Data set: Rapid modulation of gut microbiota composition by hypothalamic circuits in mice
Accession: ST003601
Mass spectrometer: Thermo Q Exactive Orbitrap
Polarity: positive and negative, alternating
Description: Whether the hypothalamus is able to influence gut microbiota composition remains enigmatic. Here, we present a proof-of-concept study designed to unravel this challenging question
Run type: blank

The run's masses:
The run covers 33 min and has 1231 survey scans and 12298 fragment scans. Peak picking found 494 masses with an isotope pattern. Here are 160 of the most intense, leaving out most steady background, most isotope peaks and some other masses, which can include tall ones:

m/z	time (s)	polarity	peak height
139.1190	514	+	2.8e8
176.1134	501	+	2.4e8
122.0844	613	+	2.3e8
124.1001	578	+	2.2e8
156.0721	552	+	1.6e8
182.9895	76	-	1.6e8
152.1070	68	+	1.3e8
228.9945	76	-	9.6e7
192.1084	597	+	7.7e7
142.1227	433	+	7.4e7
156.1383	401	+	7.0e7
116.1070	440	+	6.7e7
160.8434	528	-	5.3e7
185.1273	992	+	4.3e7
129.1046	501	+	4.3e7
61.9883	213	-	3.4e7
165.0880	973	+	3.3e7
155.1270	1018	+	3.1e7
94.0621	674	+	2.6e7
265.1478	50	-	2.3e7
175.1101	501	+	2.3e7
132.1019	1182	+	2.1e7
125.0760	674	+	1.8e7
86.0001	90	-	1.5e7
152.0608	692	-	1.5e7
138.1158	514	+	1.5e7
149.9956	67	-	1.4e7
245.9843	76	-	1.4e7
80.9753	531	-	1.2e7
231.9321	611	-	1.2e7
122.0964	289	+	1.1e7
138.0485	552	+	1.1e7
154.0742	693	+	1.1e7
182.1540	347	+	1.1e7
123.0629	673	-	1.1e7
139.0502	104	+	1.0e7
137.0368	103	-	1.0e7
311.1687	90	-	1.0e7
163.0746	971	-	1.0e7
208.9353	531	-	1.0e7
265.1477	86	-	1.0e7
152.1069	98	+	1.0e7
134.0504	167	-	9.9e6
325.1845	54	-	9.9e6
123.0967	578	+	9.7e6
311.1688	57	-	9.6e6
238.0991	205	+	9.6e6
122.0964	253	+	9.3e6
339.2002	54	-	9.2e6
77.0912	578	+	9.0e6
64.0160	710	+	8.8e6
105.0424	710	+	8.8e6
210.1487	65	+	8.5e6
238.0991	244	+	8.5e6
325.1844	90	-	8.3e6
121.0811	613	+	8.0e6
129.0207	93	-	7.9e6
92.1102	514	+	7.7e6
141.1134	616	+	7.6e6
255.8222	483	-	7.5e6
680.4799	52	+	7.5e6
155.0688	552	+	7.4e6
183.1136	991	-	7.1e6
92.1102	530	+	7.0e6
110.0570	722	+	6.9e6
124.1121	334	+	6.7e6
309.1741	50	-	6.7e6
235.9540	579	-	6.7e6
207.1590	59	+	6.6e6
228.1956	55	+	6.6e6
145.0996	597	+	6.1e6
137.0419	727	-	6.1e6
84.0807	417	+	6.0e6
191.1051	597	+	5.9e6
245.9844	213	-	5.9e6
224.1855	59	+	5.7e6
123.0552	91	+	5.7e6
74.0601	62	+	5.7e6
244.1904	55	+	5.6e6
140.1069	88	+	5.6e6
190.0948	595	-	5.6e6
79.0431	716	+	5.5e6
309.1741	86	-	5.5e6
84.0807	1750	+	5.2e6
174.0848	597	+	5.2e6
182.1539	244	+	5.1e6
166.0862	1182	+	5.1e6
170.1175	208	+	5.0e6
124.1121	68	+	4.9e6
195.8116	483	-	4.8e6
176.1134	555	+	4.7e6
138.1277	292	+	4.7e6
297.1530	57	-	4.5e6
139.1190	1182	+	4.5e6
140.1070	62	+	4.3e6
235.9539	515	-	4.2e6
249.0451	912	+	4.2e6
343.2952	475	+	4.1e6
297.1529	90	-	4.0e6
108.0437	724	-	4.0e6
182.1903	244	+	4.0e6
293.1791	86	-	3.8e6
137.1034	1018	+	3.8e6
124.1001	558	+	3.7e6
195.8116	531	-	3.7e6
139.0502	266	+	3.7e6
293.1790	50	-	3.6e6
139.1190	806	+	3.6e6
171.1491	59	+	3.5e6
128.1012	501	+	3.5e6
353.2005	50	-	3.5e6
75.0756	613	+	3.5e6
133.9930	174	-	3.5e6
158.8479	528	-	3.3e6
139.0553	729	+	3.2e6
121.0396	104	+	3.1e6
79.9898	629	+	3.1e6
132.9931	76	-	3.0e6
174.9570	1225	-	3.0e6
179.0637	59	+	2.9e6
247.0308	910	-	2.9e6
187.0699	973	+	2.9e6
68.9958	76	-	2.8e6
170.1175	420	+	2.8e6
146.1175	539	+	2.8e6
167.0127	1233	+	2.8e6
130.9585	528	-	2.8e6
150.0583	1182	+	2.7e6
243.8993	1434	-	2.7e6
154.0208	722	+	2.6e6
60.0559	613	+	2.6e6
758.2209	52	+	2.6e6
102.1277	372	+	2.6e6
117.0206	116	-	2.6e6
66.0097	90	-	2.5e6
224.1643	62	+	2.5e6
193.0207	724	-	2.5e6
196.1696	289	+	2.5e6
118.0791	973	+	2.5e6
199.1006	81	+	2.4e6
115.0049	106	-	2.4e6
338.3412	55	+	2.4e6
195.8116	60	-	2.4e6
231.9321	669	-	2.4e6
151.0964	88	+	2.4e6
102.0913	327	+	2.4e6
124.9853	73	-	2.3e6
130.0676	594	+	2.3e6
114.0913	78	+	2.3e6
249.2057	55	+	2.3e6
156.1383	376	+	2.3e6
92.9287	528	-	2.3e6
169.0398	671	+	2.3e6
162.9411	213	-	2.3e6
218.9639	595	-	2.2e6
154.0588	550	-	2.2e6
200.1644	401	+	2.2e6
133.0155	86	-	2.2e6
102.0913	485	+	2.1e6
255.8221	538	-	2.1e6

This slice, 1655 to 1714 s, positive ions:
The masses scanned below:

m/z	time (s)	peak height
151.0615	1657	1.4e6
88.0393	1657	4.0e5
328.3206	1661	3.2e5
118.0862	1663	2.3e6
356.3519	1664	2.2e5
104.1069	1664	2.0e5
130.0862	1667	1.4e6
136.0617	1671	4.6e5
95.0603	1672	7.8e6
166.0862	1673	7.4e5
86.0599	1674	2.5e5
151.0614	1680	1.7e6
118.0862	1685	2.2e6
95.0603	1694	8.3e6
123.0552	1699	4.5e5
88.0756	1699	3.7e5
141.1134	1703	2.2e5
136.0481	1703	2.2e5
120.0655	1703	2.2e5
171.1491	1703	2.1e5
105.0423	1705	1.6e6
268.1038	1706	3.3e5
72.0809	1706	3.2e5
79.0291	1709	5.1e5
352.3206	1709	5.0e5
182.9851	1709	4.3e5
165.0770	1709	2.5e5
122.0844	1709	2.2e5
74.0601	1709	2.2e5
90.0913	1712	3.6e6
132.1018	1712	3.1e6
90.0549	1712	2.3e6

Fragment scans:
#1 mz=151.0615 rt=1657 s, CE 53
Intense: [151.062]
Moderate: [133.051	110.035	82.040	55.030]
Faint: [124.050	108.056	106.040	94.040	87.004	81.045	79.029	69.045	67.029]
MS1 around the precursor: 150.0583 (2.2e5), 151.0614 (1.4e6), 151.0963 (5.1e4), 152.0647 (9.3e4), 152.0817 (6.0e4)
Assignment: The ion is C6H7N4O+. (p = 1.00).
Assigned peaks:
151.062 = C6H7N4O+ (precursor)
133.051 = C6H5N4+
124.050 = C5H6N3O+
110.035 = C4H4N3O+
108.056 = C5H6N3+
106.040 = C5H4N3+
94.040 = C4H4N3+
82.040 = C3H4N3+
81.045 = C4H5N2+
79.029 = C4H3N2+
69.045 = C3H5N2+
67.029 = C3H3N2+
55.030 = C2H3N2+

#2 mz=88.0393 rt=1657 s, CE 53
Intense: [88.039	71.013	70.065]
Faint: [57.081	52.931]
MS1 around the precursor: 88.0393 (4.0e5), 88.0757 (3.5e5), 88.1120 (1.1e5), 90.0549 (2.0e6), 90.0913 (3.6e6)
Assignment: The ion is C3H6NO2+. (p = 1.00).
Assigned peaks:
88.039 = C3H6NO2+ (precursor)
71.013 = C3H3O2+

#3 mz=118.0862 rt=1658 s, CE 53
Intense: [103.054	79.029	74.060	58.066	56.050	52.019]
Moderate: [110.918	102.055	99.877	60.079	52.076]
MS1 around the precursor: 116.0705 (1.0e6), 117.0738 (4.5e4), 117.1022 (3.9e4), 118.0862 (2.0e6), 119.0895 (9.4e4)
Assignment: The ion is C5H12NO2+. (p = 0.99).
Assigned peaks:
102.055 = C4H8NO2+
74.060 = C3H8NO+
58.066 = C3H8N+
56.050 = C3H6N+
52.019 = C3H2N+

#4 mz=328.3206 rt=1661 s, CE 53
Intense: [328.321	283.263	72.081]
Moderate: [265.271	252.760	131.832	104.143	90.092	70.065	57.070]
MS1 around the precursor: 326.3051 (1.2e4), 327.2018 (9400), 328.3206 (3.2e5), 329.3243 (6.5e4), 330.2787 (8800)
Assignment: Ion C20H42NO2+, likely [M+H]+ of C20H41NO2; structure open. (p = 0.97).
Candidates for C20H41NO2 [M+H]+, with the chance of each:
2-(dimethylamino)ethyl hexadecanoate, CCCCCCCCCCCCCCCC(=O)OCCN(C)C: 16%
1-(dimethylamino)ethyl hexadecanoate, CCCCCCCCCCCCCCCC(=O)OC(C)N(C)C: 9%
other: 75%
Assigned peaks:
328.321 = C20H42NO2+ (precursor)
283.263 = C18H35O2+
90.092 = C4H12NO+
72.081 = C4H10N+
70.065 = C4H8N+
57.070 = C4H9+

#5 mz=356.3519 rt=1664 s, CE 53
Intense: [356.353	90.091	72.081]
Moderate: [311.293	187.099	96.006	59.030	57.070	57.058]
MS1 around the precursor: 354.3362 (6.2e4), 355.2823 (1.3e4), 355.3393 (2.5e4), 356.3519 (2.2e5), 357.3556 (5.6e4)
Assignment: Ion C22H46NO2+, likely [M+H]+ of C22H45NO2; structure open. (p = 0.97).
Candidates for C22H45NO2 [M+H]+, with the chance of each:
2-(dimethylamino)ethyl octadecanoate, CCCCCCCCCCCCCCCCCC(=O)OCCN(C)C: 28%
1-(dimethylamino)ethyl octadecanoate, CCCCCCCCCCCCCCCCCC(=O)OC(C)N(C)C: 4%
other: 68%
Assigned peaks:
356.353 = C22H46NO2+ (precursor)
90.091 = C4H12NO+
72.081 = C4H10N+
57.070 = C4H9+

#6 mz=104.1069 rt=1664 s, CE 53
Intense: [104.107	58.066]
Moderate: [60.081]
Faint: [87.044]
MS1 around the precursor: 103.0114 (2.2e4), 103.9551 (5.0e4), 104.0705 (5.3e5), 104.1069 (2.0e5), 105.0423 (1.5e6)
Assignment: The ion is C5H14NO+. (p = 1.00). Class: Organonitrogen compounds.
Assigned peaks:
104.107 = C5H14NO+ (precursor)
60.081 = C3H10N+
58.066 = C3H8N+

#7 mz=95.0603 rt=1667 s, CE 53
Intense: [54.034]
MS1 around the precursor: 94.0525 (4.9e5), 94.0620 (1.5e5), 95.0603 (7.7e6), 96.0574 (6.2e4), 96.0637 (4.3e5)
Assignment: The ion is C5H7N2+. (p = 1.00).
Assigned peaks:
54.034 = C3H4N+

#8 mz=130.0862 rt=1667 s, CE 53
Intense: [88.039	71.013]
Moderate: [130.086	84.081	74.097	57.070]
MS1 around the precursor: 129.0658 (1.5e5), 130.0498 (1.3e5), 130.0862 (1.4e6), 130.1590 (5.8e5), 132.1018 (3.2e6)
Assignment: Ion C6H12NO2+, likely [M+H]+ of C6H11NO2; structure open. (p = 0.95).
Candidates for C6H11NO2 [M+H]+, with the chance of each:
CC(C)NC(=O)C=CO (in silico): 9%
3-propoxyprop-2-enamide, CCCOC=CC(N)=O: 3%
3-hydroxy-N-propylprop-2-enamide, CCCNC(=O)C=CO: 3%
other: 85%
Assigned peaks:
130.086 = C6H12NO2+ (precursor)
88.039 = C3H6NO2+
84.081 = C5H10N+
74.097 = C4H12N+
71.013 = C3H3O2+
57.070 = C4H9+

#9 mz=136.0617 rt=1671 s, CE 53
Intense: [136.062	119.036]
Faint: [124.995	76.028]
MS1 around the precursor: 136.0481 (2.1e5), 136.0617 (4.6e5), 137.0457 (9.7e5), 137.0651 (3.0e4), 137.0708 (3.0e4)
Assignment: The ion is C5H6N5+. (p = 1.00).
Assigned peaks:
136.062 = C5H6N5+ (precursor)
119.036 = C5H3N4+

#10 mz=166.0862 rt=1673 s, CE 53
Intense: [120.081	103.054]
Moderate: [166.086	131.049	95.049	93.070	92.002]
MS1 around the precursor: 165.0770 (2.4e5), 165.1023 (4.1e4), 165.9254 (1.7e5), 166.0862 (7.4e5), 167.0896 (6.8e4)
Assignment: Best structure, with high confidence: Phenylalanine, NC(Cc1ccccc1)C(=O)O (C9H11NO2, [M+H]+). (p = 0.95).
Candidates for C9H11NO2 [M+H]+, with the chance of each:
Phenylalanine, NC(Cc1ccccc1)C(=O)O: 95%
other: 5%
Assigned peaks:
166.086 = C9H12NO2+ (precursor)
131.049 = C9H7O+
120.081 = C8H10N+ phenylalanine immonium
103.054 = C8H7+
95.049 = C6H7O+
93.070 = C7H9+ (*Cc1ccccc1)

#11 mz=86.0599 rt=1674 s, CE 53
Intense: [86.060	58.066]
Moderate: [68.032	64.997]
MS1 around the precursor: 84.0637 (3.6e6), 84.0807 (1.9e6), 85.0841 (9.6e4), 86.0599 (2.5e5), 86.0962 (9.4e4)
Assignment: The ion is C4H8NO+. (p = 0.96).
Candidates for C4H7NO [M+H]+, with the chance of each:
1,3-dimethylaziridin-2-one, CC1C(=O)N1C: 15%
3-ethylaziridin-2-one, CCC1NC1=O: 3%
other: 82%
Assigned peaks:
86.060 = C4H8NO+ (precursor)
58.066 = C3H8N+

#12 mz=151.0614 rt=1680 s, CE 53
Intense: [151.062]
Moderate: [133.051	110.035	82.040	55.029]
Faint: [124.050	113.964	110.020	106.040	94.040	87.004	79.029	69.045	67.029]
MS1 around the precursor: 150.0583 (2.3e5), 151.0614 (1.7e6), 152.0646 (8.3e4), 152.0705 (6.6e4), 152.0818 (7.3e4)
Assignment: The ion is C6H7N4O+. (p = 1.00).
Assigned peaks:
151.062 = C6H7N4O+ (precursor)
133.051 = C6H5N4+
124.050 = C5H6N3O+
110.035 = C4H4N3O+
106.040 = C5H4N3+
94.040 = C4H4N3+
82.040 = C3H4N3+
79.029 = C4H3N2+
69.045 = C3H5N2+
67.029 = C3H3N2+
55.029 = C2H3N2+

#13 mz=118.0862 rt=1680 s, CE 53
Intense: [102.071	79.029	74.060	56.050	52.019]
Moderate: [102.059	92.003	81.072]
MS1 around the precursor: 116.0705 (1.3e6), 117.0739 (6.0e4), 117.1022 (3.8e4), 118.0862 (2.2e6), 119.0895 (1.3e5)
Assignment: The ion is C5H12NO2+. (p = 0.99).
Assigned peaks:
74.060 = C3H8NO+
56.050 = C3H6N+
52.019 = C3H2N+

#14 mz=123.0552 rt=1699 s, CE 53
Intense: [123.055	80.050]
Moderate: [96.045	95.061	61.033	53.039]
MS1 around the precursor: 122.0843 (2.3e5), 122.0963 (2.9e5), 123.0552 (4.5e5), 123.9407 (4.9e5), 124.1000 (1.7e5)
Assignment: [M+H]+ of C6H6N2O, probably Nicotinamide, NC(=O)c1cccnc1. (p = 0.88).
Candidates for C6H6N2O [M+H]+, with the chance of each:
Nicotinamide, NC(=O)c1cccnc1: 88%
Isonicotinamide, NC(=O)c1ccncc1: 4%
other: 8%
Assigned peaks:
123.055 = C6H7N2O+ (precursor)
96.045 = C5H6NO+
95.061 = C5H7N2+
80.050 = C5H6N+
53.039 = C4H5+

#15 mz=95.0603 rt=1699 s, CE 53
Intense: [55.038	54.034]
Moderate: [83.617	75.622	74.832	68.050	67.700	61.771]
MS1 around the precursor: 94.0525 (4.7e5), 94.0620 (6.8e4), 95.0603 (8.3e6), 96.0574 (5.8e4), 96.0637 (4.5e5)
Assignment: The ion is C5H7N2+. May be an in-source fragment. Much of the strong signal is not assigned to this ion.

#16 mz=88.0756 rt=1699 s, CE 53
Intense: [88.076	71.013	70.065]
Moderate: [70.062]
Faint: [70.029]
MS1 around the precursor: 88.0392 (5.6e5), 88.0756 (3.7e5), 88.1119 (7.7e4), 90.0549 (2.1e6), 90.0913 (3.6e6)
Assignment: Ion C4H10NO+, likely [M+H]+ of C4H9NO; structure open. The spectrum may be mixed.

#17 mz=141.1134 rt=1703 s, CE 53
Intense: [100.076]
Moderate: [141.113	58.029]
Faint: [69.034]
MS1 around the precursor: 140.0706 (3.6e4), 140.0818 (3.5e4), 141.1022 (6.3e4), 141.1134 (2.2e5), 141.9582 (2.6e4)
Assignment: Best ion formula, uncertain: C6H13N4+. This scan alone may not settle the call.

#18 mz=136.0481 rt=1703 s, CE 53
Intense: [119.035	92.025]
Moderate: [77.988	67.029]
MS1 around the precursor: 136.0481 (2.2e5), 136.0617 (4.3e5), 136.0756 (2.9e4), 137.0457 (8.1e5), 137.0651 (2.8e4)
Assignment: The ion is C4H7N3NaO+. This ion alone may not settle the call. The spectrum may be mixed.

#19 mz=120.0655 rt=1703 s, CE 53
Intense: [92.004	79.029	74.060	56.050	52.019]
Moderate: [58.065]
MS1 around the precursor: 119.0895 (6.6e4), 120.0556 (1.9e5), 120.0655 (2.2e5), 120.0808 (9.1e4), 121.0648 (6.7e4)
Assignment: Ion C4H10NO3+, likely [M+H]+ of C4H9NO3; structure open. (p = 0.85) The spectrum may be mixed.
Candidates for C4H9NO3 [M+H]+, with the chance of each:
threonine, CC(O)C(N)C(=O)O: 17%
Homoserine, NC(CCO)C(=O)O: 5%
N-Methylserine, CNC(CO)C(=O)O: 4%
2-amino-2-hydroxybutanoic acid, CCC(N)(O)C(=O)O: 4%
O=C(O)CNCCO: 3%
other: 67%
Assigned peaks:
74.060 = C3H8NO+
58.065 = C3H8N+
56.050 = C3H6N+
52.019 = C3H2N+

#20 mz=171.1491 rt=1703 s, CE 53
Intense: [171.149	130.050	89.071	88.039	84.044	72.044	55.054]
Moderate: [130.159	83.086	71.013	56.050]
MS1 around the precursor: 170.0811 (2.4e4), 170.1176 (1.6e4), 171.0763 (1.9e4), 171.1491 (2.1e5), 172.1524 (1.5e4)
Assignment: Ion C9H19N2O+, likely [M+H]+ of C9H18N2O; structure open. (p = 0.86).
Candidates for C9H18N2O [M+H]+, with the chance of each:
3-Cyclohexyl-1,1-dimethylurea, CN(C)C(=O)NC1CCCCC1: 38%
N,N,4,4,6-pentamethyl-5,6-dihydro-1,3-oxazin-2-amine, CC1CC(C)(C)N=C(N(C)C)O1: 4%
other: 58%
Assigned peaks:
171.149 = C9H19N2O+ (precursor)
89.071 = C3H9N2O+
84.044 = C4H6NO+
83.086 = C6H11+
72.044 = C3H6NO+
56.050 = C3H6N+
55.054 = C4H7+

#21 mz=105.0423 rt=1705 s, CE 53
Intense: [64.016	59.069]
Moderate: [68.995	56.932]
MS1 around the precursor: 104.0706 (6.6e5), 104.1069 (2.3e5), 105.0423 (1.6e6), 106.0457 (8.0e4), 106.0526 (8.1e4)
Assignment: Best ion formula, uncertain: C4H6N2Na+. (p = 0.62).
Assigned peaks:
64.016 = C2H3NNa+

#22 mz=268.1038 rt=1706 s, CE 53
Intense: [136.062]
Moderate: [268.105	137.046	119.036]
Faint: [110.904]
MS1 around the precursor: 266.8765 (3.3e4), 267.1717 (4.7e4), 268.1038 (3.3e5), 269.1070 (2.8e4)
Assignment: [M+H]+ of C10H13N5O4, probably Adenosine, Nc1ncnc2c1ncn2C1OC(CO)C(O)C1O. (p = 0.84).
Candidates for C10H13N5O4 [M+H]+, with the chance of each:
Adenosine, Nc1ncnc2c1ncn2C1OC(CO)C(O)C1O: 84%
other: 16%
Assigned peaks:
268.105 = C10H14N5O4+ (precursor)
137.046 = C5H5N4O+
136.062 = C5H6N5+ protonated adenine
119.036 = C5H3N4+

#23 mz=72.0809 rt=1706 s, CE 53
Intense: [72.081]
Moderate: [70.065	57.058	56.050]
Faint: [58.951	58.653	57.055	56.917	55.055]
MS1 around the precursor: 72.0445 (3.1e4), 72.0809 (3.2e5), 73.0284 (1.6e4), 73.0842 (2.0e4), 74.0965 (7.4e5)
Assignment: The ion is C4H10N+. May be an in-source fragment. (p = 1.00).
Assigned peaks:
72.081 = C4H10N+ (precursor)
56.050 = C3H6N+
55.055 = C4H7+

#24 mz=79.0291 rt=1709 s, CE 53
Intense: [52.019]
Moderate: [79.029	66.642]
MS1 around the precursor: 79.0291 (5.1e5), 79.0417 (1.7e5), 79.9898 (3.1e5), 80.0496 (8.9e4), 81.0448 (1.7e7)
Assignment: Ion C4H3N2+, likely [M+H]+ of C4H2N2; structure open. This scan alone may not settle the call. (p = 0.90).
Candidates for C4H2N2 [M+H]+, with the chance of each:
fumaronitrile, N#CC=CC#N: 36%
other: 64%
Assigned peaks:
79.029 = C4H3N2+ (precursor)
52.019 = C3H2N+

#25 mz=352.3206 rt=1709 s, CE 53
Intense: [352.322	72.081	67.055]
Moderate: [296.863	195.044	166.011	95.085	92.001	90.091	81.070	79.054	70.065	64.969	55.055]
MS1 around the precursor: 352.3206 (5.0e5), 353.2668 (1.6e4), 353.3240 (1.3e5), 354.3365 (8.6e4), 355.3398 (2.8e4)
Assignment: [M+H]+ of C22H41NO2; a weak lead is 2-(dimethylamino)ethyl (9Z,12Z)-octadeca-9,12-dienoate, CCCCCC=CCC=CCCCCCCCC(=O)OCCN(C)C or something close to it. (p = 0.54). Class: Fatty Acyls.
Assigned peaks:
352.322 = C22H42NO2+ (precursor)
95.085 = C7H11+
90.091 = C4H12NO+
81.070 = C6H9+
79.054 = C6H7+
72.081 = C4H10N+
70.065 = C4H8N+
67.055 = C5H7+
55.055 = C4H7+

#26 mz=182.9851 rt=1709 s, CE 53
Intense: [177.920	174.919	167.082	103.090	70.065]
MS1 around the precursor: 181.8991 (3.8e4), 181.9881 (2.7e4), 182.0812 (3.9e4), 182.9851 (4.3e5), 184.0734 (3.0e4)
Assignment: Likely inorganic or metal-containing ion. This scan alone may not settle the call. (p = 0.78)

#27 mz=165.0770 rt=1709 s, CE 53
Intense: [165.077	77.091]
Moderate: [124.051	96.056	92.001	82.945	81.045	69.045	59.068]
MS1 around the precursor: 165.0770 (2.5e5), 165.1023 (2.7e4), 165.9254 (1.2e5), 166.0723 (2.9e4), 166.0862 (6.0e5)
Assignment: The ion is C7H9N4O+. This scan alone may not settle the call.

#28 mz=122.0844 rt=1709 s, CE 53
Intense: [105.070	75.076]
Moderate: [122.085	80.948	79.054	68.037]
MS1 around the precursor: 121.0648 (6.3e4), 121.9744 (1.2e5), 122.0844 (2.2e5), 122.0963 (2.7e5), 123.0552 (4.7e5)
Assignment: Unassigned. The spectrum may be mixed.

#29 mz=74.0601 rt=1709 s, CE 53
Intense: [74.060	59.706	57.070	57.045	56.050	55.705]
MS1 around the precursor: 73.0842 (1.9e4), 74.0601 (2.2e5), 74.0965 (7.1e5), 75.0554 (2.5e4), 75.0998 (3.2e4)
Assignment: Ion C3H8NO+, likely [M+H]+ of C3H7NO; structure open. The spectrum may be mixed.

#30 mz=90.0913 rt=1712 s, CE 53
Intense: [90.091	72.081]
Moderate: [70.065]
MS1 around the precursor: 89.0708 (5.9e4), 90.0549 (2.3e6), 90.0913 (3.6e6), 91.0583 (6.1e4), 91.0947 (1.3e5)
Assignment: [M+H]+ of C4H11NO, probably Dimethylethanolamine, CN(C)CCO. (p = 0.77).
Candidates for C4H11NO [M+H]+, with the chance of each:
Dimethylethanolamine, CN(C)CCO: 77%
other: 23%
Assigned peaks:
90.091 = C4H12NO+ (precursor)
72.081 = C4H10N+

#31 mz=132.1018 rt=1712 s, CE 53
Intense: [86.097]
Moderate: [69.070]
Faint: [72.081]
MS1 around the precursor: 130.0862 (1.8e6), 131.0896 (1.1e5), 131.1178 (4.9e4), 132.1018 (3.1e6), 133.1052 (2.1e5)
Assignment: [M+H]+ of C6H13NO2; a weak lead is Leucine, CC(C)CC(N)C(=O)O or something close to it. (p = 0.54).
Candidates for C6H13NO2 [M+H]+, with the chance of each:
Leucine, CC(C)CC(N)C(=O)O: 27%
Isoleucine, CCC(C)C(N)C(=O)O: 9%
other: 64%
Assigned peaks:
86.097 = C5H12N+
72.081 = C4H10N+
69.070 = C5H9+

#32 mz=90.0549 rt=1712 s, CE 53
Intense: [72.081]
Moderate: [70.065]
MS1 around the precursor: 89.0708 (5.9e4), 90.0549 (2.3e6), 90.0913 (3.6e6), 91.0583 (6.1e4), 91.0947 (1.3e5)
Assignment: The ion is C3H8NO2+. Much of the strong signal is not assigned to this ion. The spectrum may be mixed.

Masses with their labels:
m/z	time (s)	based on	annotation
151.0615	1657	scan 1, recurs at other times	C6H7N4O+ (perhaps background, or a peak's tail)
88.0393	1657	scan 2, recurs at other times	C3H6NO2+ (perhaps background, or a peak's tail)
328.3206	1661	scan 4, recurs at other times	probably C20H41NO2 [M+H]+ (perhaps background, or a peak's tail)
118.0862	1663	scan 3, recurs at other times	C5H12NO2+ (perhaps background, or a peak's tail)
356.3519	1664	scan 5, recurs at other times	probably C22H45NO2 [M+H]+ (perhaps background, or a peak's tail)
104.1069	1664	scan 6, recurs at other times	C5H14NO+ (perhaps background, or a peak's tail)
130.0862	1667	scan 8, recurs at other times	probably C6H11NO2 [M+H]+ (perhaps background, or a peak's tail)
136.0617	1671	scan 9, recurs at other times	C5H6N5+ (perhaps background, or a peak's tail)
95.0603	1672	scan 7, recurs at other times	C5H7N2+ (perhaps background, or a peak's tail)
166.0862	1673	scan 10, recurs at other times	Phenylalanine, C9H11NO2 [M+H]+ (perhaps background, or a peak's tail)
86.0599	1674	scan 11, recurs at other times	C4H8NO+ (perhaps background, or a peak's tail)
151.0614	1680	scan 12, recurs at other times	C6H7N4O+ (perhaps background, or a peak's tail)
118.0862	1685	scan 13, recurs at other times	C5H12NO2+ (perhaps background, or a peak's tail)
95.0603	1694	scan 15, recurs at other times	probably C5H7N2+ (the spectrum may be mixed) (perhaps background, or a peak's tail)
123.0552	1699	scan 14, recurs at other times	likely Nicotinamide, C6H6N2O [M+H]+ (perhaps background, or a peak's tail)
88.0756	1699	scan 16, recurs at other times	probably C4H9NO [M+H]+ (the spectrum may be mixed) (perhaps background, or a peak's tail)
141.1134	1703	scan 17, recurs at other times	tentatively C6H13N4+ (perhaps background, or a peak's tail)
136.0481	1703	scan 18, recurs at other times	probably C4H7N3NaO+ (the spectrum may be mixed) (perhaps background, or a peak's tail)
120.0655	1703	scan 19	probably C4H9NO3 [M+H]+ (the spectrum may be mixed)
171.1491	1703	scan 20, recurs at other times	probably C9H18N2O [M+H]+ (perhaps background, or a peak's tail)
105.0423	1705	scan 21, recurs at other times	tentatively C4H6N2Na+ (perhaps background, or a peak's tail)
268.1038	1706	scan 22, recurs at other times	likely Adenosine, C10H13N5O4 [M+H]+ (perhaps background, or a peak's tail)
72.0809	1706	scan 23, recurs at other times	C4H10N+ (perhaps background, or a peak's tail)
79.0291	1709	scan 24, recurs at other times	probably C4H2N2 [M+H]+ (perhaps background, or a peak's tail)
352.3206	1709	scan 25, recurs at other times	tentatively 2-(dimethylamino)ethyl (9Z,12Z)-octadeca-9,12-dienoate or an isomer, C22H41NO2 [M+H]+ (perhaps background, or a peak's tail)
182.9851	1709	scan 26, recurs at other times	probably an inorganic or metal-containing ion (perhaps background, or a peak's tail)
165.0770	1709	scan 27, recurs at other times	probably C7H9N4O+ (perhaps background, or a peak's tail)
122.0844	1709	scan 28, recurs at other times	unlabelled (perhaps background, or a peak's tail)
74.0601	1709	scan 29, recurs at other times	probably C3H7NO [M+H]+ (the spectrum may be mixed) (perhaps background, or a peak's tail)
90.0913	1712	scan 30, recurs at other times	likely Dimethylethanolamine, C4H11NO [M+H]+ (perhaps background, or a peak's tail)
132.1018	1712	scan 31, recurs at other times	tentatively Leucine or an isomer, C6H13NO2 [M+H]+ (perhaps background, or a peak's tail)
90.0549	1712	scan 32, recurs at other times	probably C3H8NO2+ (the spectrum may be mixed) (perhaps background, or a peak's tail)